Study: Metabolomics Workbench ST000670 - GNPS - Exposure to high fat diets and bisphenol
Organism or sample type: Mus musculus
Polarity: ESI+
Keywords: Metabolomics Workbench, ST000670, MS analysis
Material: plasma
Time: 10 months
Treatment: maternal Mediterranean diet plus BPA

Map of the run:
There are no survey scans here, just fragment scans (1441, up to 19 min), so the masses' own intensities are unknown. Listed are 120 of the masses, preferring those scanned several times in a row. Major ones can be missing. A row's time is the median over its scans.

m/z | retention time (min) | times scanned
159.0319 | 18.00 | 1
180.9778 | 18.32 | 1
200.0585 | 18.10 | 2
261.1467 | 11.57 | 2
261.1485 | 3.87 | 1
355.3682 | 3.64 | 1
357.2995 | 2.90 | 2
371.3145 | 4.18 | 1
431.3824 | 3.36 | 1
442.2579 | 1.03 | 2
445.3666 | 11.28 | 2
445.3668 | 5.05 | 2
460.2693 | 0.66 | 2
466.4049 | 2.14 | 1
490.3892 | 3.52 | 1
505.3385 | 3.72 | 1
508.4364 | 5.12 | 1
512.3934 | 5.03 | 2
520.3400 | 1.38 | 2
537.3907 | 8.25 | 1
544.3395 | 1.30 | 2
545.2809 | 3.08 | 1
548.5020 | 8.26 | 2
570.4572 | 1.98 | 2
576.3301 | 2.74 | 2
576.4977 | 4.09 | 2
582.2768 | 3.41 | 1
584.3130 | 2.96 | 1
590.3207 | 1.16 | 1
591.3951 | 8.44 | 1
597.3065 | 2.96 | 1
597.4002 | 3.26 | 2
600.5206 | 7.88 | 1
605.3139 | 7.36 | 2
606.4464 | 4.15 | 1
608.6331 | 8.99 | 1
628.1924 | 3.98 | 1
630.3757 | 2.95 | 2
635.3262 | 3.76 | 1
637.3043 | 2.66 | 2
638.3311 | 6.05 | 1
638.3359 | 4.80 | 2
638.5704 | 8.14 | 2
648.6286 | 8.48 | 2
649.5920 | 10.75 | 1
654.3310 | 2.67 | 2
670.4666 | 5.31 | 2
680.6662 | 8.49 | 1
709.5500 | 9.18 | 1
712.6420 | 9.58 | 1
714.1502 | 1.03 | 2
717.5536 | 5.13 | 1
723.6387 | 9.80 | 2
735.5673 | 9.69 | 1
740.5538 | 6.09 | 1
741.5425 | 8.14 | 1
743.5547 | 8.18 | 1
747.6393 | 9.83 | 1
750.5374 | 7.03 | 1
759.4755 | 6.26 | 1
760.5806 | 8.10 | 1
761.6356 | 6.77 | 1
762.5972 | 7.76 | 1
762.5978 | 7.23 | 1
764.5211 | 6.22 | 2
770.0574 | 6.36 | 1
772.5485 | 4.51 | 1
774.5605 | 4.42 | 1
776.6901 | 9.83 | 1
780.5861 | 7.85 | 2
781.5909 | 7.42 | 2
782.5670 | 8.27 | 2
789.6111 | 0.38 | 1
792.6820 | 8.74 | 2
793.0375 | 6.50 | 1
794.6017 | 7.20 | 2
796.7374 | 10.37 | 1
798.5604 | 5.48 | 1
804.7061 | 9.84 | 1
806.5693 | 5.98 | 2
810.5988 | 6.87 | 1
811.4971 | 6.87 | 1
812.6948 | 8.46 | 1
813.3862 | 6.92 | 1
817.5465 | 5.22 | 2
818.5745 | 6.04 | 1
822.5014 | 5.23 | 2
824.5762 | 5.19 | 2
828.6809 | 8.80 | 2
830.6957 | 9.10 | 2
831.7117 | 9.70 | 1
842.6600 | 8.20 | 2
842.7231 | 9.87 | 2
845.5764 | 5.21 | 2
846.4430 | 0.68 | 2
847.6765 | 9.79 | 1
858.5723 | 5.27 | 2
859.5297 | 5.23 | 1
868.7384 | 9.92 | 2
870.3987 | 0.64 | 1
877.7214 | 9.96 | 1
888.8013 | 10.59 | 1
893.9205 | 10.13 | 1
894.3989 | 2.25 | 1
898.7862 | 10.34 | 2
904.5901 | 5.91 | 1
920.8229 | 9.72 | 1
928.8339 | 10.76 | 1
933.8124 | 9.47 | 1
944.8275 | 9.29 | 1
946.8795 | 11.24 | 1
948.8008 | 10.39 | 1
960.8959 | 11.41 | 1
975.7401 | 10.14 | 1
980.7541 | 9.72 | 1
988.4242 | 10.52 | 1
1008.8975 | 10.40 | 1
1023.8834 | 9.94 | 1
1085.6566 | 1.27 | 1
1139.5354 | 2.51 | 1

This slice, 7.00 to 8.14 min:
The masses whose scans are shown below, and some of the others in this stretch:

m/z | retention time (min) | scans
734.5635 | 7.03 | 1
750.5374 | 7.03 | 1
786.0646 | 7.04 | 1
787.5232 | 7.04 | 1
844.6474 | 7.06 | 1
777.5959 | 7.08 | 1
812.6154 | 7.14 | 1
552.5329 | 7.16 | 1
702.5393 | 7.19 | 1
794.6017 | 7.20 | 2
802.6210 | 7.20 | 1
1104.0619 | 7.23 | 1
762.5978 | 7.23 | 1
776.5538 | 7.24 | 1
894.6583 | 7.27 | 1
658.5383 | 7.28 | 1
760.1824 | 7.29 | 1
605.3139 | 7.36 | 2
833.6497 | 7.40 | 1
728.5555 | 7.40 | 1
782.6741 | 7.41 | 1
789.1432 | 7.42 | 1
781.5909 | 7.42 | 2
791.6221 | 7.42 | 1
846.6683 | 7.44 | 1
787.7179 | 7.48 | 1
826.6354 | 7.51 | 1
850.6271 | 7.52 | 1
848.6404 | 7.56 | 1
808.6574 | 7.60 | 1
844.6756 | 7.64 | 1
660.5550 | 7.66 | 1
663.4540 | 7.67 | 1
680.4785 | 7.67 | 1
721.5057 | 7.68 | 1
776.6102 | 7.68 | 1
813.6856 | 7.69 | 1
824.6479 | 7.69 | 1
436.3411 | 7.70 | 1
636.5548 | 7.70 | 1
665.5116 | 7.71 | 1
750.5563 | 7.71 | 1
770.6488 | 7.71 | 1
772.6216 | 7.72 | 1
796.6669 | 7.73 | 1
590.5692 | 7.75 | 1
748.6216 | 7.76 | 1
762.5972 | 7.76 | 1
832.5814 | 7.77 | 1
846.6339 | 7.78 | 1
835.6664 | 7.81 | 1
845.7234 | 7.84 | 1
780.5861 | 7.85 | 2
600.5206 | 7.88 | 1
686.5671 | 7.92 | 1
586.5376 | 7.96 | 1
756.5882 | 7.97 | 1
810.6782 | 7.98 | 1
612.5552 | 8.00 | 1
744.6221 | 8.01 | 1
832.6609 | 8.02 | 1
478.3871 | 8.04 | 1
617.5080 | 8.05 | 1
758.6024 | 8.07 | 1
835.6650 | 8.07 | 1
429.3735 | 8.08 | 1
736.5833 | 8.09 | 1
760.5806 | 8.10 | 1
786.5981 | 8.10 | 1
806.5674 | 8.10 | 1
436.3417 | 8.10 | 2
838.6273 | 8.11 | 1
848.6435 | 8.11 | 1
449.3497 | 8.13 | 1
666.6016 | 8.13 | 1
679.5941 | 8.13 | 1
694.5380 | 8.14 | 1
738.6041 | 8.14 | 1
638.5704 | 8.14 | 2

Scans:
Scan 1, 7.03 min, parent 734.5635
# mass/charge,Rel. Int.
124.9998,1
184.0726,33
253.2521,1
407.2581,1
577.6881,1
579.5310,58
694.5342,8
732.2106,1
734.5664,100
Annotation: C40H81NO8P+; most likely C40H80NO8P as [M+H]+. No structure assigned.

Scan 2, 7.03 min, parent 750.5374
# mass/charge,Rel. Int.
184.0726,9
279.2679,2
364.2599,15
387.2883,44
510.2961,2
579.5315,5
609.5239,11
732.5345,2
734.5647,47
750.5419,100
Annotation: Best ion formula, uncertain: C43H77NO7P+. This scan alone may not settle the call.
Assigned peaks: 750.5419 precursor; 732.5345 C43H75NO6P+ (H2O lost); 609.5239 C41H69O3+; 579.5315 C37H71O4+; 510.2961 C27H45NO6P+; 387.2883 C25H39O3+; 364.2599 C18H39NO4P+; 184.0726 C5H15NO4P+

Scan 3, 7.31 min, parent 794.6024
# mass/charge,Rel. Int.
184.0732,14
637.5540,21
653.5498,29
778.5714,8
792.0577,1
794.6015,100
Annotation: Level 3: PC O-38:5 | C46H84NO7P | [M+H]+.
Assigned peaks: 794.6015 precursor; 778.5714 C45H81NO7P+ (CH4 lost); 184.0732 C5H15NO4P+

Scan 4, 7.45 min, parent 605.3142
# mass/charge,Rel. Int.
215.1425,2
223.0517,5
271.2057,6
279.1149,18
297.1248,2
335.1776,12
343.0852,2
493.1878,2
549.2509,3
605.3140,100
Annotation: [M+H]+ of Bis (2,4-di-tert-butylphenyl) pentaerythritol diphosphite (C33H50O6P2); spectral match. CC(C)(C)c1ccc(OP2OCC3(CO2)COP(Oc2ccc(C(C)(C)C)cc2C(C)(C)C)OC3)c(C(C)(C)C)c1.
Assigned peaks: 605.3140 precursor; 335.1776 C19H28O3P+; 279.1149 C15H20O3P+; 271.2057 C19H27O+; 223.0517 C11H12O3P+; 215.1425 C15H19O+

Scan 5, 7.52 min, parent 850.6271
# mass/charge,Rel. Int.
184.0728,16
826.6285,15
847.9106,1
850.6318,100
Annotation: Best ion formula, uncertain: C49H89NO8P+.
Assigned peaks: 850.6318 precursor; 184.0728 C5H15NO4P+

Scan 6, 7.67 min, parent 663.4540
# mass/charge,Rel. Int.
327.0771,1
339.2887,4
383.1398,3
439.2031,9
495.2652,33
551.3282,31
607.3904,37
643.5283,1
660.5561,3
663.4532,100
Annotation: [M+H]+ of Tris(2,4-di-tert-butylphenyl)phosphate (C42H63O4P); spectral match. CC(C)(C)c1ccc(OP(=O)(Oc2ccc(C(C)(C)C)cc2C(C)(C)C)Oc2ccc(C(C)(C)C)cc2C(C)(C)C)c(C(C)(C)C)c1. Compound class: Organic acids and derivatives / Organic phosphoric acids and derivatives.
Assigned peaks: 663.4532 precursor; 607.3904 C38H56O4P+ (C4H8 lost); 551.3282 C34H48O4P+; 495.2652 C30H40O4P+; 439.2031 C26H32O4P+; 383.1398 C22H24O4P+

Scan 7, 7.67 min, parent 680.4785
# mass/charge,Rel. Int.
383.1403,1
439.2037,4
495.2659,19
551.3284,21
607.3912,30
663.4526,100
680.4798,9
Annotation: Comes out with scan 6, and the two masses fit one molecule, C42H63O4P, as [M+H]+ there and [M+NH4]+ here. Likely Tris(2,4-di-tert-butylphenyl)phosphate, CC(C)(C)c1ccc(OP(=O)(Oc2ccc(C(C)(C)C)cc2C(C)(C)C)Oc2ccc(C(C)(C)C)cc2C(C)(C)C)c(C(C)(C)C)c1 (C42H63O4P, [M+NH4]+). Likely class: Organic phosphoric acids and derivatives.
Structure candidates for C42H63O4P [M+NH4]+, most likely first: Tris(2,4-di-tert-butylphenyl)phosphate, CC(C)(C)c1ccc(OP(=O)(Oc2ccc(C(C)(C)C)cc2C(C)(C)C)Oc2ccc(C(C)(C)C)cc2C(C)(C)C)c(C(C)(C)C)c1 0.73; tris(3,5-ditert-butylphenyl) phosphate, CC(C)(C)c1cc(OP(=O)(Oc2cc(C(C)(C)C)cc(C(C)(C)C)c2)Oc2cc(C(C)(C)C)cc(C(C)(C)C)c2)cc(C(C)(C)C)c1 0.04; none of these 0.23
Assigned peaks: 680.4798 precursor; 663.4526 C42H64O4P+ (NH3 lost); 607.3912 C38H56O4P+ (C4H11N lost); 551.3284 C34H48O4P+; 495.2659 C30H40O4P+; 439.2037 C26H32O4P+

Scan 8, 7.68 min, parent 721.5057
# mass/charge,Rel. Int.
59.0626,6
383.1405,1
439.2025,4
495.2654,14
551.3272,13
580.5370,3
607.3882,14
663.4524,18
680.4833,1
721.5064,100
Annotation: Best ion formula, uncertain: C44H70N2O4P+. This ion alone may not settle the call.
Assigned peaks: 721.5064 precursor; 663.4524 C42H64O4P+ (C2H6N2 lost); 607.3882 C38H56O4P+; 551.3272 C34H48O4P+; 495.2654 C30H40O4P+; 439.2025 C26H32O4P+

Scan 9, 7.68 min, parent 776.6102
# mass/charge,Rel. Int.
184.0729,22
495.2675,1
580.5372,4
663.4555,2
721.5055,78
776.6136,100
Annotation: Best ion formula, uncertain: C43H87NO8P+. This scan alone may not settle the call.

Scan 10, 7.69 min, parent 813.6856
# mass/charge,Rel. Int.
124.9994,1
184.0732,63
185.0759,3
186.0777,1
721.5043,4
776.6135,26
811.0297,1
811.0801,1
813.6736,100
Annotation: Fragments are those of a sphingomyelin. Mass fits SM 42:2;O2, C47H93N2O6P, as [M+H]+.
Assigned peaks: 184.0732 C5H15NO4P+

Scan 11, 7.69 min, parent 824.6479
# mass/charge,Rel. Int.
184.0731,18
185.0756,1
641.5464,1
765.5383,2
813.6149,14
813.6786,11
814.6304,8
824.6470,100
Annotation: Best ion formula, uncertain: C48H89NO7P+. What was isolated is the M+2 isotope of that ion.

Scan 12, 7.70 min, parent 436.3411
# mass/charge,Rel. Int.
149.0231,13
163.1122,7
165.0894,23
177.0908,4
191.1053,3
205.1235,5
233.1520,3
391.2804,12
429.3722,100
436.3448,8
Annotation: Ion formula C26H46NO4+; adduct and structure open. This scan alone may not settle the call. Some main peaks are unassigned, so the spectrum may be mixed.

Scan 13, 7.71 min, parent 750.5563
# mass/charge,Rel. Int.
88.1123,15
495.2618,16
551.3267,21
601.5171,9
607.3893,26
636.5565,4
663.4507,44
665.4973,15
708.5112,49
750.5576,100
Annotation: Losses from the precursor: C3H6 to 708.5112. By mass alone: 88.1123 C5H14N+.

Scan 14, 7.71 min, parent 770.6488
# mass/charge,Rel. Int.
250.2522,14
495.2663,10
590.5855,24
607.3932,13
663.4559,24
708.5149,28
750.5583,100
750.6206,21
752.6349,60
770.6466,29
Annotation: Ion formula C45H88NO8+; adduct and structure open.

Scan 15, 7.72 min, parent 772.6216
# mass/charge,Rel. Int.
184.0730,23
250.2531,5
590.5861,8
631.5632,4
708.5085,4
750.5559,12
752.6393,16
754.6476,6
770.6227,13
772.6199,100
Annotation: Lipid: PC O-36:2 (C44H86NO7P, [M+H]+). Only the total of carbons and double bonds is known.
Assigned peaks: 772.6199 precursor; 631.5632 C41H75O4+; 590.5861 C39H76NO2+; 250.2531 C17H32N+; 184.0730 C5H15NO4P+

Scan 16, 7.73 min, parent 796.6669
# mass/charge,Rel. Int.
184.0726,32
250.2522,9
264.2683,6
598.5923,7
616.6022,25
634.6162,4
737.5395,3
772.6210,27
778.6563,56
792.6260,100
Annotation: Losses from the precursor: H2O to 778.6563, C6H12O6 to 616.6022.

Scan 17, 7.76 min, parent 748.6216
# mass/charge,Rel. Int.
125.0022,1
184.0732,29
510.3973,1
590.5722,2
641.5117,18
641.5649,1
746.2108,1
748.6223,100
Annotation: Lipid: PC O-34:0 (C42H86NO7P, [M+H]+).
Assigned peaks: 748.6223 precursor; 184.0732 C5H15NO4P+

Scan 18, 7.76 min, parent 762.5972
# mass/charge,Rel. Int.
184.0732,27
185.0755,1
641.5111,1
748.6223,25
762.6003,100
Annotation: Likely the lipid PC 34:0 (C42H84NO8P, [M+H]+).
Assigned peaks: 762.6003 precursor; 641.5111 C34H74O8P+; 184.0732 C5H15NO4P+

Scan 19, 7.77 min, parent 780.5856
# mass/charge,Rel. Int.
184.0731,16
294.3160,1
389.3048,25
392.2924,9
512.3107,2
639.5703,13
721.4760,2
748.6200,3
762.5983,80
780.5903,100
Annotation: Best ion formula, uncertain: C45H83NO7P+.

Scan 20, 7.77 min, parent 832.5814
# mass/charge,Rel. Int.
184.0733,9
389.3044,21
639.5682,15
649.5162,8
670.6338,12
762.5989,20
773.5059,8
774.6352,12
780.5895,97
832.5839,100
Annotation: Best ion formula, uncertain: C48H83NO8P+. This scan alone may not settle the call.

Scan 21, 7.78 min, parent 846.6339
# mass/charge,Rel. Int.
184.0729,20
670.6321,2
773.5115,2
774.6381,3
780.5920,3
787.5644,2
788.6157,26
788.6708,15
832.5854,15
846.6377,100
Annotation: Best ion formula, uncertain: C48H90NNaO7P+. This scan alone may not settle the call.

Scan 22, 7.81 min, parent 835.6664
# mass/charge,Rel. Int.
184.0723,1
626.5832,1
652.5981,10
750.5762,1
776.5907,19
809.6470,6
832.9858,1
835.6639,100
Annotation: C47H93N2NaO6P+; most likely C47H93N2O6P as [M+Na]+. No structure assigned. Likely class: Sphingolipids.
Assigned peaks: 835.6639 precursor; 809.6470 C45H91N2NaO6P+ (C2H2 lost); 776.5907 C44H84NNaO6P+ (C3H9N lost); 750.5762 C42H82NNaO6P+ (C5H11N lost); 626.5832 C40H77NNaO2+

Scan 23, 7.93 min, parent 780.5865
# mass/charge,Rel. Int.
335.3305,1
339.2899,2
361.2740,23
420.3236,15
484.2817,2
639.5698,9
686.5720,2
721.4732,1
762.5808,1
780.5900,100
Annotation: C45H83NO7P+; most likely C45H82NO7P as [M+H]+. No structure assigned. Likely class: Glycerophospholipids.
Assigned peaks: 780.5900 precursor; 762.5808 C45H81NO6P+ (H2O lost); 639.5698 C43H75O3+; 484.2817 C25H43NO6P+; 361.2740 C23H37O3+; 339.2899 C21H39O3+; 335.3305 C23H43O+

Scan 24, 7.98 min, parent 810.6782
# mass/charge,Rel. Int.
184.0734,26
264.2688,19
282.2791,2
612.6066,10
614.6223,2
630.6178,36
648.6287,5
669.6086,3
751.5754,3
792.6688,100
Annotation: A weak lead: HexCer 42:2;O2, C48H91NO8, [M+H]+.
Assigned peaks: 792.6688 C48H90NO7+ (H2O lost); 648.6287 C42H82NO3+; 630.6178 C42H80NO2+; 612.6066 C42H78NO+; 264.2688 C18H34N+

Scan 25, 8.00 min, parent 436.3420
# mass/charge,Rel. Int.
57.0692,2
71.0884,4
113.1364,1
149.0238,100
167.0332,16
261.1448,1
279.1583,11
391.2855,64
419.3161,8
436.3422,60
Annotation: C26H46NO4+; most likely C26H42O4 as [M+NH4]+. No structure assigned. Likely class: Benzene and substituted derivatives.
Assigned peaks: 436.3422 precursor; 419.3161 C26H43O4+ (NH3 lost); 391.2855 C24H39O4+ (C2H7N lost); 279.1583 C16H23O4+; 167.0332 C8H7O4+; 149.0238 C8H5O3+

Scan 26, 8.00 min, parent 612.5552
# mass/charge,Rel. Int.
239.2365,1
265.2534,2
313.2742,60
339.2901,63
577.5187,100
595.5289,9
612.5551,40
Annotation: Fragments are those of a diacylglycerol. Mass fits DG 16:0_18:1, C37H70O5, as [M+NH4]+.
Assigned peaks: 612.5551 precursor; 595.5289 C37H71O5+ (NH3 lost); 577.5187 C37H69O4+ (H2O + NH3 lost); 339.2901 C21H39O3+; 313.2742 C19H37O3+

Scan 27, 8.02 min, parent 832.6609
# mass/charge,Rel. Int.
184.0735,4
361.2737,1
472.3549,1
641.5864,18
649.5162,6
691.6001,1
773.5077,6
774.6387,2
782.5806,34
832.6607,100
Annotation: Appears at about the same time as scan 24, and together they fit one molecule, C48H91NO8, as [M+H]+ there and [M+Na]+ here. So this ion is probably C48H91NNaO8+.

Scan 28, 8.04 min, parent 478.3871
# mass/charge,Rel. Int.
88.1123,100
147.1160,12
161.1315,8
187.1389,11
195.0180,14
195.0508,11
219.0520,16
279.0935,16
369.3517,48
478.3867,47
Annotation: Best ion formula, uncertain: C29H52NO4+. This scan alone may not settle the call.
Assigned peaks: 478.3867 precursor; 369.3517 C27H45+; 161.1315 C12H17+; 147.1160 C11H15+; 88.1123 C5H14N+

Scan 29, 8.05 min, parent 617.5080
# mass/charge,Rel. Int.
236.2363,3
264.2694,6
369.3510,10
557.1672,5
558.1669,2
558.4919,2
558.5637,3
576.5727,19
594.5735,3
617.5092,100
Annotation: Elutes with scan 26, and the two masses fit one molecule, C37H70O5, as [M+NH4]+ there and [M+Na]+ here. So this ion is probably C37H70NaO5+.

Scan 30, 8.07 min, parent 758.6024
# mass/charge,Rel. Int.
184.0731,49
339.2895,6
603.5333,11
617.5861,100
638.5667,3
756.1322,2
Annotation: Best ion formula, uncertain: C43H85NO7P+.
Assigned peaks: 617.5861 C41H77O3+; 603.5333 C39H71O4+; 339.2895 C21H39O3+; 184.0731 C5H15NO4P+

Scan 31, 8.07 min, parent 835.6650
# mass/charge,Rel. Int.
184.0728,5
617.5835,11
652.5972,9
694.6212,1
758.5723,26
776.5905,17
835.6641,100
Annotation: Best ion formula, uncertain: C47H93N2NaO6P+.

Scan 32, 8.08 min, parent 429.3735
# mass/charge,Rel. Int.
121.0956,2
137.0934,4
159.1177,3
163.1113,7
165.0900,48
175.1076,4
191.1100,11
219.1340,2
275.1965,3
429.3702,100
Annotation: Best ion formula, uncertain: C29H49O2+. This scan alone may not settle the call.

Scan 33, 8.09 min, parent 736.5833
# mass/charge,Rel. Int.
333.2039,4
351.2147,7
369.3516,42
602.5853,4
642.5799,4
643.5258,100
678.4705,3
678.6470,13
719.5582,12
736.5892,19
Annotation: C47H78NO5+; most likely C47H74O5 as [M+NH4]+. No structure assigned. This scan alone may not settle the call.
Assigned peaks: 736.5892 precursor; 719.5582 C47H75O5+ (NH3 lost); 643.5258 C41H71O5+ (C6H7N lost); 369.3516 C27H45+; 351.2147 C20H31O5+

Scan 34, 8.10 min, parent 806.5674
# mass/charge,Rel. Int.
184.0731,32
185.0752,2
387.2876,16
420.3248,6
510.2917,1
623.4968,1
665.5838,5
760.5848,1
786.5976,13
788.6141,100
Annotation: Best ion formula, uncertain: C46H81NO8P+.

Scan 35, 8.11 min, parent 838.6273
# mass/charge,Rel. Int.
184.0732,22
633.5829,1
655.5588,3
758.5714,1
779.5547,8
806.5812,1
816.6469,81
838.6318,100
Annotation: Best ion formula, uncertain: C46H90NNaO8P+.

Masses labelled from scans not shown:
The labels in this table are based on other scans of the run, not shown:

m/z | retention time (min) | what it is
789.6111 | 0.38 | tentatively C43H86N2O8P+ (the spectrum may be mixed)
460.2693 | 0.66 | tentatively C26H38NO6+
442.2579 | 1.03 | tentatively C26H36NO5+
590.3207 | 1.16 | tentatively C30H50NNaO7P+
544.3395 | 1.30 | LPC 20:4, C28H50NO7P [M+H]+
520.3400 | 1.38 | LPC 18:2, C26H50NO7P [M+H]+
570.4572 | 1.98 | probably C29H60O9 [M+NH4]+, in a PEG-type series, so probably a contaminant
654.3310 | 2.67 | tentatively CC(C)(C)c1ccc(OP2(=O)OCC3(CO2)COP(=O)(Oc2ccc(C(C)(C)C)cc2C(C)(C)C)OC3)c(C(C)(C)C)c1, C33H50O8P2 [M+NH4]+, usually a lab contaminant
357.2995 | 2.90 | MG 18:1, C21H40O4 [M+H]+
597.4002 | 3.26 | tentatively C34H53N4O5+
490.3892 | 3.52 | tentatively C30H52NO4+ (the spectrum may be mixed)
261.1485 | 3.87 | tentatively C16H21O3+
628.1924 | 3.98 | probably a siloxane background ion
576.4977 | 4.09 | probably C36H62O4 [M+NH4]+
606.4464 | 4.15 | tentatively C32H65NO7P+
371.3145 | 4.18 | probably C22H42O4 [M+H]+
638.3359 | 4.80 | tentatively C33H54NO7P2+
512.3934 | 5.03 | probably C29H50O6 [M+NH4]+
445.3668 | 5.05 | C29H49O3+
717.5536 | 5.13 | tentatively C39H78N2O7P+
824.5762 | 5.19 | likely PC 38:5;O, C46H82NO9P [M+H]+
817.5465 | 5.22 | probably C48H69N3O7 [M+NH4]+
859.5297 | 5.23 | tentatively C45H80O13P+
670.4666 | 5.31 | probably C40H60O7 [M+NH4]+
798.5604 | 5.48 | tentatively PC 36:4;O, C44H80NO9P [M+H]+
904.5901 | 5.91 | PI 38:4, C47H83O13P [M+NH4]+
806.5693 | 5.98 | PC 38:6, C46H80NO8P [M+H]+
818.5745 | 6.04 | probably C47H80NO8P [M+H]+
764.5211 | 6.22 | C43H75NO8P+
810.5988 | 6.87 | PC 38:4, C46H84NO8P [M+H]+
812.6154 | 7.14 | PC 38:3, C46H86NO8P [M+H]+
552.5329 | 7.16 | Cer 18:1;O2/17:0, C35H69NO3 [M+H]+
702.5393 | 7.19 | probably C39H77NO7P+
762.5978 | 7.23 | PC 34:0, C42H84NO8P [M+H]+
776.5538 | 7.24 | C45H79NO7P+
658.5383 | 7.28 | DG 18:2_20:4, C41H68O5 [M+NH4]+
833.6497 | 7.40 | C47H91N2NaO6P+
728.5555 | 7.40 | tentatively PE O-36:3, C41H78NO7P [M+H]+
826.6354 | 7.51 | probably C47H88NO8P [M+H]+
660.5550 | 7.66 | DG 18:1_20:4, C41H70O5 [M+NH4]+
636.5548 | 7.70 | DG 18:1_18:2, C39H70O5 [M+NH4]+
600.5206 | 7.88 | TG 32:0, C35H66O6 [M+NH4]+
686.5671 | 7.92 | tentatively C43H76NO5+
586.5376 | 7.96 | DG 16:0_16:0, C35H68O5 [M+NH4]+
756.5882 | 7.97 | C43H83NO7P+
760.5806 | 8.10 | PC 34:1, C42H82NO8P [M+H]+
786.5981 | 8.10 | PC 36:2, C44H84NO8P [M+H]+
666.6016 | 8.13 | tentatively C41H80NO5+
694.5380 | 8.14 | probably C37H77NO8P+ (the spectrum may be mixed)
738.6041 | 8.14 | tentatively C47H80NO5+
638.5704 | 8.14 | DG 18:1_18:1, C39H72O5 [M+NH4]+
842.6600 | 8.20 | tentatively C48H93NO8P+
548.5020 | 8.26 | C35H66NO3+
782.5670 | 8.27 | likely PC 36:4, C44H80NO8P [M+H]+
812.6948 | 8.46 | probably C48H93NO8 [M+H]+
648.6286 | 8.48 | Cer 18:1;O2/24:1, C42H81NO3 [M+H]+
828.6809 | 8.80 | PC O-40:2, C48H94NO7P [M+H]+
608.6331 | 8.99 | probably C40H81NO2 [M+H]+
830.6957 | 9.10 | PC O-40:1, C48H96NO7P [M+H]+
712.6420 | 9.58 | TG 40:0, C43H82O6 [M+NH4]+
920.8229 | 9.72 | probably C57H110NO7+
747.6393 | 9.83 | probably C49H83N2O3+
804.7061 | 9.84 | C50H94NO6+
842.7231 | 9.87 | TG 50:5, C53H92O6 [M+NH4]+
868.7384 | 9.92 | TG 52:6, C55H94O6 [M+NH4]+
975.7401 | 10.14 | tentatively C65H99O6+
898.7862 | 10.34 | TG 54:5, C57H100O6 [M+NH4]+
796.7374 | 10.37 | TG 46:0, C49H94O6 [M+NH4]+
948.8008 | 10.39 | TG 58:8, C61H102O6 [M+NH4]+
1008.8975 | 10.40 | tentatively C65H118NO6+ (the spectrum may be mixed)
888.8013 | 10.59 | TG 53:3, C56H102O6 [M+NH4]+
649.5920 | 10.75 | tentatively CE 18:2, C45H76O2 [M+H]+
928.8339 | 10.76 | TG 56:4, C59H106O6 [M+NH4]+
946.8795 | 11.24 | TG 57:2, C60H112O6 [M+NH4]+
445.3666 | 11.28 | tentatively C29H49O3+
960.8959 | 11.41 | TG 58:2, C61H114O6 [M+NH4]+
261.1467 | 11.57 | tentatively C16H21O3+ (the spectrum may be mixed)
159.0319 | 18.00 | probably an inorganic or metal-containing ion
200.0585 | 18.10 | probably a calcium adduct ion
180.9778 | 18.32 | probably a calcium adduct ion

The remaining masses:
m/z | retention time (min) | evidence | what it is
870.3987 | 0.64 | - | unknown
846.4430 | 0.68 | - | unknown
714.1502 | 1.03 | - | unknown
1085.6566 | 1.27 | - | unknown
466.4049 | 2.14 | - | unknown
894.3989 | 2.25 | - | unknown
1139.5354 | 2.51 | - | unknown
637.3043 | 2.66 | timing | probably [M+H]+ of the molecule that gives 654.3310 (C33H50O8P2), usually a lab contaminant
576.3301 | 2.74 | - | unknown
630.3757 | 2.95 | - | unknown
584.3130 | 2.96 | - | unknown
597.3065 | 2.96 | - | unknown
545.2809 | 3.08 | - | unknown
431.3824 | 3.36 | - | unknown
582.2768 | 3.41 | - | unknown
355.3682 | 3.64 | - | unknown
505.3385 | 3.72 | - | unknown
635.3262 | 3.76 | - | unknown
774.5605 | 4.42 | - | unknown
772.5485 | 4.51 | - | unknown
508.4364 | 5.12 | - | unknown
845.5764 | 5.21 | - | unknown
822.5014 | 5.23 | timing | probably [M+Na]+ of the molecule that gives 817.5465 (C48H69N3O7)
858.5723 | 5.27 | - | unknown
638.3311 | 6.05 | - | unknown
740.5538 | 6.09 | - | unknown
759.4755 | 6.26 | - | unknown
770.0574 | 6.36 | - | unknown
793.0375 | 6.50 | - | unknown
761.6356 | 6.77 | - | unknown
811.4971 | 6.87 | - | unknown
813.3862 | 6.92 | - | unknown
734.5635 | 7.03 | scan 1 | probably C40H80NO8P [M+H]+
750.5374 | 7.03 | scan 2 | tentatively C43H77NO7P+
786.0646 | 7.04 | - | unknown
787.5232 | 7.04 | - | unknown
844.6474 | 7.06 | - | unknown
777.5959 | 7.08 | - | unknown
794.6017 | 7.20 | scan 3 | PC O-38:5, C46H84NO7P [M+H]+
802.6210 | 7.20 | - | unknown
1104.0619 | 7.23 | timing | probably [2M+H]+ of the molecule that gives 552.5329 (Cer 18:1;O2/17:0)
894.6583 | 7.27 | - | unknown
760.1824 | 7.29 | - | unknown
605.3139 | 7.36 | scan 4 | putatively Bis (2,4-di-tert-butylphenyl) pentaerythritol diphosphite, C33H50O6P2 [M+H]+, usually a lab contaminant
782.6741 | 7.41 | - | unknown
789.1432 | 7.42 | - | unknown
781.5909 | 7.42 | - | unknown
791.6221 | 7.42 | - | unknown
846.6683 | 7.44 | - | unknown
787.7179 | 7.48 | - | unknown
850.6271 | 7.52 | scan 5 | tentatively C49H89NO8P+
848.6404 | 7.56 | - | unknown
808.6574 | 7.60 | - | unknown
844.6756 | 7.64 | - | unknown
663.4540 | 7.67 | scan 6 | putatively Tris(2,4-di-tert-butylphenyl)phosphate, C42H63O4P [M+H]+, usually a lab contaminant
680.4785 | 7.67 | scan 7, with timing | probably [M+NH4]+ of the molecule that gives 663.4540 (putatively Tris(2,4-di-tert-butylphenyl)phosphate), usually a lab contaminant
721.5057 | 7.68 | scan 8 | tentatively C44H70N2O4P+
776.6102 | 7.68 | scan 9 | tentatively C43H87NO8P+
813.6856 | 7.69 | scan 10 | SM 42:2;O2, C47H93N2O6P [M+H]+
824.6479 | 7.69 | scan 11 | perhaps an isotope peak of C48H89NO7P+
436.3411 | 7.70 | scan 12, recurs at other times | probably C26H46NO4+ (the spectrum may be mixed) (perhaps background, or a peak's tail)
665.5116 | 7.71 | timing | probably [M+Na]+ of the molecule that gives 660.5550 (DG 18:1_20:4)
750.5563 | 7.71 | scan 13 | unknown
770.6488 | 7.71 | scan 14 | probably C45H88NO8+
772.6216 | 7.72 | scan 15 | PC O-36:2, C44H86NO7P [M+H]+
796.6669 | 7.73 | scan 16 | unknown
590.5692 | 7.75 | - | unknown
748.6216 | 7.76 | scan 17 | PC O-34:0, C42H86NO7P [M+H]+
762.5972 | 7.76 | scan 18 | likely PC 34:0, C42H84NO8P [M+H]+
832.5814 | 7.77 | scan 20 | tentatively C48H83NO8P+
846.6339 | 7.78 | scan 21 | tentatively C48H90NNaO7P+
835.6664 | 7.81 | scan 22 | probably C47H93N2O6P [M+Na]+
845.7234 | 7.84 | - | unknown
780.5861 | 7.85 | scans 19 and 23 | probably C45H82NO7P [M+H]+
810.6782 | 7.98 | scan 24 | tentatively HexCer 42:2;O2, C48H91NO8 [M+H]+
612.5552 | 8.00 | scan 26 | DG 16:0_18:1, C37H70O5 [M+NH4]+
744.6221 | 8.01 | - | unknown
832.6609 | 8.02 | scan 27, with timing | probably [M+Na]+ of the molecule that gives 810.6782 (tentatively HexCer 42:2;O2)
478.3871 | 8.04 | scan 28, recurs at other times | tentatively C29H52NO4+ (perhaps background, or a peak's tail)
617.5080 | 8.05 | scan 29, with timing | probably [M+Na]+ of the molecule that gives 612.5552 (DG 16:0_18:1)
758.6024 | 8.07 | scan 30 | tentatively C43H85NO7P+
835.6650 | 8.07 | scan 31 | tentatively C47H93N2NaO6P+
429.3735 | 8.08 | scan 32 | tentatively C29H49O2+
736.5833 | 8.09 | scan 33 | probably C47H74O5 [M+NH4]+
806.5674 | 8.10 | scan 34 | tentatively C46H81NO8P+
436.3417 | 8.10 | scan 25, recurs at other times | probably C26H42O4 [M+NH4]+ (perhaps background, or a peak's tail)
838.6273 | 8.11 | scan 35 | tentatively C46H90NNaO8P+
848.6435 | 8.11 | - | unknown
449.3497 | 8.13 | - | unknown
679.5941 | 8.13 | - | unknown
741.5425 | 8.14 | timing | probably [M+Na]+ of the molecule that gives 736.5833 (C47H74O5)
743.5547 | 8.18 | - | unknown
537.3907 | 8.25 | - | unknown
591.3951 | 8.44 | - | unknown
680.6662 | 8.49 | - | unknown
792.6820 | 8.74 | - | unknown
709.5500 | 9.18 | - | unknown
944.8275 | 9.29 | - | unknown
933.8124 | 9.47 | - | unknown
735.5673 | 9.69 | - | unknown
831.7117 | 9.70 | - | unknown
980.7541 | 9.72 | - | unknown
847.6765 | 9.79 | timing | probably [M+Na]+ of the molecule that gives 842.7231 (TG 50:5)
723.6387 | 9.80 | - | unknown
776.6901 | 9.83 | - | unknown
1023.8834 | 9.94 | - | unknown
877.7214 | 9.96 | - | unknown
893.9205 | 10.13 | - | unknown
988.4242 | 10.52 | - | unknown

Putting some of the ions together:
- At 2.67 min, 2 masses probably come from one molecule, tentatively CC(C)(C)c1ccc(OP2(=O)OCC3(CO2)COP(=O)(Oc2ccc(C(C)(C)C)cc2C(C)(C)C)OC3)c(C(C)(C)C)c1 (C33H50O8P2), usually a lab contaminant: 654.3310 [M+NH4]+ and 637.3043 [M+H]+.
- At 5.22 min, 2 masses probably come from one molecule, C48H69N3O7: 817.5465 [M+NH4]+ and 822.5014 [M+Na]+.
- At 7.16 min, 2 masses probably come from one molecule, Cer 18:1;O2/17:0 (C35H69NO3): 552.5329 [M+H]+ and 1104.0619 [2M+H]+.
- At 7.66 min, 2 masses probably come from one molecule, DG 18:1_20:4 (C41H70O5): 660.5550 [M+NH4]+ and 665.5116 [M+Na]+.
- At 7.67 min, 2 masses probably come from one molecule, putatively Tris(2,4-di-tert-butylphenyl)phosphate (C42H63O4P), usually a lab contaminant: 663.4540 [M+H]+ and 680.4785 [M+NH4]+.
- At 7.98 min, 2 masses probably come from one molecule, tentatively HexCer 42:2;O2 (C48H91NO8): 810.6782 [M+H]+ and 832.6609 [M+Na]+.
- At 8.00 min, 2 masses probably come from one molecule, DG 16:0_18:1 (C37H70O5): 612.5552 [M+NH4]+ and 617.5080 [M+Na]+.
- At 8.09 min, 2 masses probably come from one molecule, C47H74O5: 736.5833 [M+NH4]+ and 741.5425 [M+Na]+.
- At 9.87 min, 2 masses probably come from one molecule, TG 50:5 (C53H92O6): 842.7231 [M+NH4]+ and 847.6765 [M+Na]+.